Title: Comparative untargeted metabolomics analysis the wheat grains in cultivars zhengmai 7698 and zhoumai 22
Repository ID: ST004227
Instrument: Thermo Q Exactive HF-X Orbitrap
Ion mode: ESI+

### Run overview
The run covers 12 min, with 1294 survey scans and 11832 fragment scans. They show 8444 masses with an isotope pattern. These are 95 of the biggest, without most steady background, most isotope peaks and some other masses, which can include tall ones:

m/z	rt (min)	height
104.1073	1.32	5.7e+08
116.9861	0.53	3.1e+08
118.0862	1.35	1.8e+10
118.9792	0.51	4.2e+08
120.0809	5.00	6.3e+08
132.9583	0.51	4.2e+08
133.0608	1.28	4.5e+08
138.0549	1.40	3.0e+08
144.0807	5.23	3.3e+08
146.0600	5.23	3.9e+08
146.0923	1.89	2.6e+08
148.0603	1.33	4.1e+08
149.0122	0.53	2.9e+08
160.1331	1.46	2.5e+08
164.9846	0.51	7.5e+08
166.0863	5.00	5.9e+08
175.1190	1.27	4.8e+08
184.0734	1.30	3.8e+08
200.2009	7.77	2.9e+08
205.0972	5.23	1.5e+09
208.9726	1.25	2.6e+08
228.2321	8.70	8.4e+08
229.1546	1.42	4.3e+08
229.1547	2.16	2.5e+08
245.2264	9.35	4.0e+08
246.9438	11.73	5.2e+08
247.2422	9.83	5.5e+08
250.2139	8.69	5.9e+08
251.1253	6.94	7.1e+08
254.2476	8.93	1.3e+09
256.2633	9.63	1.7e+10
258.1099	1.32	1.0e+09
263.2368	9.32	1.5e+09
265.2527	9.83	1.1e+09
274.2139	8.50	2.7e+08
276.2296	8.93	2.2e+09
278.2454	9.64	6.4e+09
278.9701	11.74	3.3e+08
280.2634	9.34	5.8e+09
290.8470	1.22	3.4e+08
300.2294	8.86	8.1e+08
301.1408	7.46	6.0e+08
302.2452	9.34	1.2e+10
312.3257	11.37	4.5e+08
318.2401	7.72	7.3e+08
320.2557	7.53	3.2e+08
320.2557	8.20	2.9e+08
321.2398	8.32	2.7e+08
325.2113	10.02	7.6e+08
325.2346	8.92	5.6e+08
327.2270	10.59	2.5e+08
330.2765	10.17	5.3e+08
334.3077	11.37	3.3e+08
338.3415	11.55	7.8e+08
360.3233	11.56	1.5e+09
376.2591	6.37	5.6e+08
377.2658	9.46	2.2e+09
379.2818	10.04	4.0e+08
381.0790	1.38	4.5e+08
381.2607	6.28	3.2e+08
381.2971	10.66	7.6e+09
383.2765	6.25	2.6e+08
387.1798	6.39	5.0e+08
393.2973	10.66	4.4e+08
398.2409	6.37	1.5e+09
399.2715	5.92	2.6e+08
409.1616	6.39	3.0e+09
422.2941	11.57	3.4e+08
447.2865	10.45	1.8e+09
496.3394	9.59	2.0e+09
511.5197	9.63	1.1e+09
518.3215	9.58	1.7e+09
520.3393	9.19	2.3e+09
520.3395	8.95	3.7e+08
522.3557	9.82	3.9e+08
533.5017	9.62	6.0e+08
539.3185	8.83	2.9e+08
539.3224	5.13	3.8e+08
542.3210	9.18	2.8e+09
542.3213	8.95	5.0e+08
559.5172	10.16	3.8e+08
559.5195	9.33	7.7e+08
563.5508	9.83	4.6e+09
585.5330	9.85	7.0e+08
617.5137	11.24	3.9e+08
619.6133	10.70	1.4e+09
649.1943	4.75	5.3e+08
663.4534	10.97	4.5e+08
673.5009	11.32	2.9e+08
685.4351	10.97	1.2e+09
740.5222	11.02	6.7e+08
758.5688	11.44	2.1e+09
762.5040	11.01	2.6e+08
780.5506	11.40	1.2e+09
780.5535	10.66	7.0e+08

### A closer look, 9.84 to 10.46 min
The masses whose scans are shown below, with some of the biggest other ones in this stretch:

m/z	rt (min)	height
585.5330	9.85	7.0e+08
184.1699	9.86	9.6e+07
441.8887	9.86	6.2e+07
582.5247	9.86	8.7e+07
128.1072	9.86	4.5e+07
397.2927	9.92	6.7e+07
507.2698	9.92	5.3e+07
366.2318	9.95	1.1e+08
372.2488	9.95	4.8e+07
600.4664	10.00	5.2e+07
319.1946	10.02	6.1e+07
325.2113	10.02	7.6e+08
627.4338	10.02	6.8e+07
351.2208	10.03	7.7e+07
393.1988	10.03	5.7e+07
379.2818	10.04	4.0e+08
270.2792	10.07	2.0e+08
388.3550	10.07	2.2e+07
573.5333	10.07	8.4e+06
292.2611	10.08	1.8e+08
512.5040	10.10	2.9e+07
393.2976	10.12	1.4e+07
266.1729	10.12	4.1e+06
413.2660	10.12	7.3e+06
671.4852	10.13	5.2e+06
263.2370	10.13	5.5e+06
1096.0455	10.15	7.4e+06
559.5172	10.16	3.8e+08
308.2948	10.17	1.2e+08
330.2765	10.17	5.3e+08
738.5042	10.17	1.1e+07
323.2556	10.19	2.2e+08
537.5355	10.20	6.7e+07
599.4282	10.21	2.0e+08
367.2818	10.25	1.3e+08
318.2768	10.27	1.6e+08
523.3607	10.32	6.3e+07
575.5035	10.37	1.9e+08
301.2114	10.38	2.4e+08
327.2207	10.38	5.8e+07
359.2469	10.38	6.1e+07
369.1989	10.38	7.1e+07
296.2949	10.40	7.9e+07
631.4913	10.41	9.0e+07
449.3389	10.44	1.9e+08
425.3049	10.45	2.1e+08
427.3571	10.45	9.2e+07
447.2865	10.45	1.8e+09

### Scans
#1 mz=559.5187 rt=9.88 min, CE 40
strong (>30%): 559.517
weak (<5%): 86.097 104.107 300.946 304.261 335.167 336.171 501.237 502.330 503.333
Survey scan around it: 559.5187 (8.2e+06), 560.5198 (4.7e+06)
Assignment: Best ion formula, uncertain: C34H68N2NaO2+. This scan alone may not settle the call.

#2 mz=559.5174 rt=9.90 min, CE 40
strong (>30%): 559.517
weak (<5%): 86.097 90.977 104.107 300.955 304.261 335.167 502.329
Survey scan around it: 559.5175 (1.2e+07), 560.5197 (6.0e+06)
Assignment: Best ion formula, uncertain: C34H68N2NaO2+. This scan alone may not settle the call.

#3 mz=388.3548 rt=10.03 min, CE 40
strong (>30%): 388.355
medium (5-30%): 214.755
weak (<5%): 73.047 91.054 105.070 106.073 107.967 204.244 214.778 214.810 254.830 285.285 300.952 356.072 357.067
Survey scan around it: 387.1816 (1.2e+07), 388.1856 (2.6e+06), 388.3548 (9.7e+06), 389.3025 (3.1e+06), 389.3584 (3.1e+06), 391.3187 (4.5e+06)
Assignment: Fragments with one fitting formula: 105.070 C8H9+, 91.054 C7H7+.

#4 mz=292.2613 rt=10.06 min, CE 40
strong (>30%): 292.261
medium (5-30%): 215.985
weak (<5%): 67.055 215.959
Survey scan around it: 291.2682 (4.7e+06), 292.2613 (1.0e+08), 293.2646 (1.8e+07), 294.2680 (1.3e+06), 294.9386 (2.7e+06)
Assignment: The ion is C17H35NNaO+. Another ion of the same compound would help confirm this.

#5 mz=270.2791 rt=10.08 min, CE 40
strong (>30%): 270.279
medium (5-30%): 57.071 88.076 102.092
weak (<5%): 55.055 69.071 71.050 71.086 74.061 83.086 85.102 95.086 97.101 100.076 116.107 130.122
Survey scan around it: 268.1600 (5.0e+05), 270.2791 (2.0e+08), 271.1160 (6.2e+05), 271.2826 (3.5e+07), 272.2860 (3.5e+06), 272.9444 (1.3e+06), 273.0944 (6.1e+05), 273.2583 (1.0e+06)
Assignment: Fragments: 102.092 C5H12NO+, 88.076 C4H10NO+, 57.071 C4H9+. The ion is C17H36NO+. (p = 1.00)

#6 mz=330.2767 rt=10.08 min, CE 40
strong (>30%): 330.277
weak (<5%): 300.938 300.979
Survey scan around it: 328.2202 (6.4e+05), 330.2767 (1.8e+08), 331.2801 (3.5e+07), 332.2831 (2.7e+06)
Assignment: The ion is C20H37NNaO+. Another ion of the same compound would help confirm this.

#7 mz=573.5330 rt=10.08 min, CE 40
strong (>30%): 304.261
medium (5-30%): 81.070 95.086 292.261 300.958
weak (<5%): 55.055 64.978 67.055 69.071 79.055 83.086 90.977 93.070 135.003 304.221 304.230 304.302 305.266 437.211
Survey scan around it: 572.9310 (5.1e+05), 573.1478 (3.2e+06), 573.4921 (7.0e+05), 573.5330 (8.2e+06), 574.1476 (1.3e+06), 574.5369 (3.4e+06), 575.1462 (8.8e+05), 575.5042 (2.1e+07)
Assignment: Fragments with one fitting formula: 95.086 C7H11+, 81.070 C6H9+.

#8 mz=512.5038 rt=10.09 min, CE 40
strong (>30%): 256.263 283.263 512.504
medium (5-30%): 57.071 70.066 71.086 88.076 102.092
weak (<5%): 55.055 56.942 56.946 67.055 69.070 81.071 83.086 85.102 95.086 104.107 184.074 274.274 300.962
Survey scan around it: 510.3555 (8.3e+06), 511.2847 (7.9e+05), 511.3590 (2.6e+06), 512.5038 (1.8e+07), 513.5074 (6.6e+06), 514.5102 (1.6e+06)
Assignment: Fragment formulas: 283.263 C18H35O2+, 256.263 C16H34NO+, 88.076 C4H10NO+. The ion is C32H66NO3+. (p = 0.99)

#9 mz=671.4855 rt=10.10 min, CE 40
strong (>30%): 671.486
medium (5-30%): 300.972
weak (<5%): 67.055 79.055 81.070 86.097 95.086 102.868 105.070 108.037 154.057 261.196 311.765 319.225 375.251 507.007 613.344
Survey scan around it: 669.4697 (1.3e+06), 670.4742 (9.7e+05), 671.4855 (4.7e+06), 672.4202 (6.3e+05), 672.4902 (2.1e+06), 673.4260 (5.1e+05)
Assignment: Fragments with one fitting formula: 105.070 C8H9+, 95.086 C7H11+, 86.097 C5H12N+, 81.070 C6H9+, 67.055 C5H7+. Possible markers: 86.097 (leucine or isoleucine immonium).

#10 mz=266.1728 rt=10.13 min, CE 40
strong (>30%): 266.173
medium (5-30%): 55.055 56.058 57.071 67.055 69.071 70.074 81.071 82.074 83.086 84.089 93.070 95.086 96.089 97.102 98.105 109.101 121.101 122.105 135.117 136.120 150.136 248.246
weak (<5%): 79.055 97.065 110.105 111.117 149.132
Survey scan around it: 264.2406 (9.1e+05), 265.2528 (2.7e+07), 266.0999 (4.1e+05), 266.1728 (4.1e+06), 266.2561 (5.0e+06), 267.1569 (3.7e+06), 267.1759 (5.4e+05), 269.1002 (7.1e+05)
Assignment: Fragments with one fitting formula: 95.086 C7H11+, 83.086 C6H11+, 81.071 C6H9+, 69.071 C5H9+, 55.055 C4H7+. The spectrum may be mixed.

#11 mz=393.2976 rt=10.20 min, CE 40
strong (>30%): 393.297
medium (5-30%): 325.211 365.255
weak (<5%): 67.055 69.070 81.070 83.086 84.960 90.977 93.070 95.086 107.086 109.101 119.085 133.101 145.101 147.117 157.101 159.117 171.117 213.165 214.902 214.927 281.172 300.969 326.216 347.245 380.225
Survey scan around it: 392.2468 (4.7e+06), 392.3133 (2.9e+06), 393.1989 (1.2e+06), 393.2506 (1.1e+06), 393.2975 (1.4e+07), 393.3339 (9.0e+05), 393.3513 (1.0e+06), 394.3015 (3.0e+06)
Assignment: The ion is C22H42NaO4+. This scan alone may not settle the call.

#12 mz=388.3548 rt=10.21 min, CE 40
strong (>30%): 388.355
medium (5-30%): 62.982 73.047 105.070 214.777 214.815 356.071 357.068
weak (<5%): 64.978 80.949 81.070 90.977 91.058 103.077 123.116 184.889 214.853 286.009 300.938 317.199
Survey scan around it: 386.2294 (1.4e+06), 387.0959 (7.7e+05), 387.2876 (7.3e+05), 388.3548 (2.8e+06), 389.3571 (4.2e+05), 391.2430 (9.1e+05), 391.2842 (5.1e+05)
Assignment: Fragments with one fitting formula: 105.070 C8H9+, 81.070 C6H9+.

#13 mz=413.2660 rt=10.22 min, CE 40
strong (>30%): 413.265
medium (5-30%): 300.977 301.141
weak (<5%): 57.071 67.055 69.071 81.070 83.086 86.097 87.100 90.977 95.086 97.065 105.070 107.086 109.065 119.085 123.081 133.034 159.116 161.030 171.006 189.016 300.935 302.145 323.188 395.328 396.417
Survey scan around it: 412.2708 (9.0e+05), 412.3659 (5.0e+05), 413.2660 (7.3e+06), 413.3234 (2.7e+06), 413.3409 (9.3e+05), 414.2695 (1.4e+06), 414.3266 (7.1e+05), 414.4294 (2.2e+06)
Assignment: Fragments with one fitting formula: 109.065 C7H9O+, 97.065 C6H9O+, 95.086 C7H11+, 86.097 C5H12N+, 81.070 C6H9+. Possible markers: 86.097 (leucine or isoleucine immonium).

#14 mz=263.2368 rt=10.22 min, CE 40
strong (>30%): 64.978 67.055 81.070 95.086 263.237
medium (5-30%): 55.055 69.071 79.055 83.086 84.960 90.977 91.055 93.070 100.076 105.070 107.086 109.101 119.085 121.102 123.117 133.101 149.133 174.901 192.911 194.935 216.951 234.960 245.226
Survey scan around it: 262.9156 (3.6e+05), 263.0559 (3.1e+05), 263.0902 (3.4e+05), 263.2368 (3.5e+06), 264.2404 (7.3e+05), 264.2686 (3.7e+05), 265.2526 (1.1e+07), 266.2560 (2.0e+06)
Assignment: Peaks explained: 95.086 C7H11+, 81.070 C6H9+. The ion is C18H31O+. (p = 1.00)

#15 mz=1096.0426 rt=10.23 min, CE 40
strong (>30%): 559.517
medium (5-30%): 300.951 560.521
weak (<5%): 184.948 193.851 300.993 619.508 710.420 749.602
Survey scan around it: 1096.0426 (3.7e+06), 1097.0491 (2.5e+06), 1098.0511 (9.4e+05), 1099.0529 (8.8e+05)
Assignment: This mass peaks at the same time as that of scan 1, and together they fit one molecule, C34H68N2O2, as [M+Na]+ there and [2M+Na]+ here. The ion is then C68H136N4NaO4+.

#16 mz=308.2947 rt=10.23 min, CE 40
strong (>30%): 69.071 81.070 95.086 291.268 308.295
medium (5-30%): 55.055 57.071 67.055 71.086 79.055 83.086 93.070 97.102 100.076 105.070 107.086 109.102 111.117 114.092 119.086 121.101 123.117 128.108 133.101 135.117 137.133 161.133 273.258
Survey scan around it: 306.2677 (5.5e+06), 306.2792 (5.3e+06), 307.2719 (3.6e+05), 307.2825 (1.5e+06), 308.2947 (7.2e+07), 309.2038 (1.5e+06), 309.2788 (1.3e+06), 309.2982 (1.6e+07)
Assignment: Assigned product ions: 291.268 C20H35O+, 95.086 C7H11+, 83.086 C6H11+, 81.070 C6H9+, 69.071 C5H9+, 55.055 C4H7+. Likely formula C20H37NO ([M+H]+, ion C20H38NO+). (p = 0.75)

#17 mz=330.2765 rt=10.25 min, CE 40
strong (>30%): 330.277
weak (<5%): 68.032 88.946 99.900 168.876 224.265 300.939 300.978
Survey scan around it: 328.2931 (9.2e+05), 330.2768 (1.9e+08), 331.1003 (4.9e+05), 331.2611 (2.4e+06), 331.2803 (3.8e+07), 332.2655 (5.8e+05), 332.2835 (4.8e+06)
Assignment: Appears at about the same time as scan 16, and together they fit one molecule, C20H37NO, as [M+H]+ there and [M+Na]+ here. That would make the ion C20H37NNaO+.

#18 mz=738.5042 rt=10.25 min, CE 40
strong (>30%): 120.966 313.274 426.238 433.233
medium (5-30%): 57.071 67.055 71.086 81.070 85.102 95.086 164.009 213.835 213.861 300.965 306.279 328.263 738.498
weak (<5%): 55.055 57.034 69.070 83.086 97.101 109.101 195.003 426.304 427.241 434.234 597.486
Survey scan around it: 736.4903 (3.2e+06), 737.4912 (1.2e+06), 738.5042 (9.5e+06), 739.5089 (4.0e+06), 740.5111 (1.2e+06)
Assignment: Peaks explained: 433.233 C19H39NaO7P+, 426.238 C20H38NNaO5P+, 313.274 C19H37O3+. Likely formula C39H74NO8P ([M+Na]+, ion C39H74NNaO8P+). (p = 0.78).
Possible structures for C39H74NO8P [M+Na]+ (probability): LNAPE 16:0/N-18:2, CCCCCC=CCC=CCCCCCCCC(=O)NCCOP(=O)(O)OCC(O)COC(=O)CCCCCCCCCCCCCCC, p=29%; none of these, p=71%

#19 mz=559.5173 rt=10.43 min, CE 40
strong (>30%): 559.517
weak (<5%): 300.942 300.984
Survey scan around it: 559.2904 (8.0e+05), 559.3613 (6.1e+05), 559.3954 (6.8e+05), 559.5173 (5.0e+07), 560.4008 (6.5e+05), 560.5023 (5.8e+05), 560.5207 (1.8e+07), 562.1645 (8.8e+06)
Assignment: The ion is C34H68N2NaO2+. Another ion of the same compound would help confirm this.

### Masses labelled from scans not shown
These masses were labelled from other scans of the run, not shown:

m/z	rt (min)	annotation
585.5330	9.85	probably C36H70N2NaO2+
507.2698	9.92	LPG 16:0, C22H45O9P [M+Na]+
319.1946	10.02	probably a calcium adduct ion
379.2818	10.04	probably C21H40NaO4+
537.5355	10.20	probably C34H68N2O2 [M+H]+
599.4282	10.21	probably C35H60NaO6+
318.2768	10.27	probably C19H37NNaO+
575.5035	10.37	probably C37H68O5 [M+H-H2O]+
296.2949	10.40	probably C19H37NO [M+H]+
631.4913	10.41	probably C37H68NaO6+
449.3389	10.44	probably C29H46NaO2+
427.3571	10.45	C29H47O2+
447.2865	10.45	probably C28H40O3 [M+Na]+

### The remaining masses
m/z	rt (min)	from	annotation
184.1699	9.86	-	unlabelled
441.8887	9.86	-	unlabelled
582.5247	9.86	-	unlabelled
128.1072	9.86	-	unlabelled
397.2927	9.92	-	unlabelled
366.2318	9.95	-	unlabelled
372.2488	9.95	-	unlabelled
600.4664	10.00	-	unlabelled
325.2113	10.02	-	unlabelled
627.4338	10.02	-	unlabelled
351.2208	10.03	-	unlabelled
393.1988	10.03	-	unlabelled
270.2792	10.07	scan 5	C17H36NO+
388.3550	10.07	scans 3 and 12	unlabelled
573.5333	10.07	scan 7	unlabelled
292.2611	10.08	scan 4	probably C17H35NNaO+
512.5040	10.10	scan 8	C32H66NO3+
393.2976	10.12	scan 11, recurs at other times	probably C22H42NaO4+ (perhaps background, or a peak's tail)
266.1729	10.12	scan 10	unlabelled
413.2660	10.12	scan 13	unlabelled
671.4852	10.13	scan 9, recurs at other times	unlabelled (perhaps background, or a peak's tail)
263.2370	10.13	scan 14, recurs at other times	C18H31O+ (perhaps background, or a peak's tail)
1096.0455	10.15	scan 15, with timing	probably [2M+Na]+ of the molecule that gives 537.5355 (C34H68N2O2)
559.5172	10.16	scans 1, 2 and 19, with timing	probably [M+Na]+ of the molecule that gives 537.5355 (C34H68N2O2)
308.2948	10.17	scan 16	probably C20H37NO [M+H]+
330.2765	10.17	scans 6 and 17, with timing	probably [M+Na]+ of the molecule that gives 308.2948 (C20H37NO)
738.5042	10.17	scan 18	probably C39H74NO8P [M+Na]+
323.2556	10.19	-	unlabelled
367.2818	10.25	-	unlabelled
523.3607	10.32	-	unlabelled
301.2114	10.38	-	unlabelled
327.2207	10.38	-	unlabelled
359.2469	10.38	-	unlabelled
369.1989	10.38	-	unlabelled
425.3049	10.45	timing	probably [M+H]+ of the molecule that gives 447.2865 (C28H40O3)

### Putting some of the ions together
- At 10.17 min, 2 masses probably come from one molecule, C20H37NO: 308.2948 [M+H]+ and 330.2765 [M+Na]+.
- At 10.20 min, 3 masses probably come from one molecule, C34H68N2O2: 537.5355 [M+H]+, 559.5172 [M+Na]+ and 1096.0455 [2M+Na]+.
- At 10.45 min, 2 masses probably come from one molecule, C28H40O3: 447.2865 [M+Na]+ and 425.3049 [M+H]+.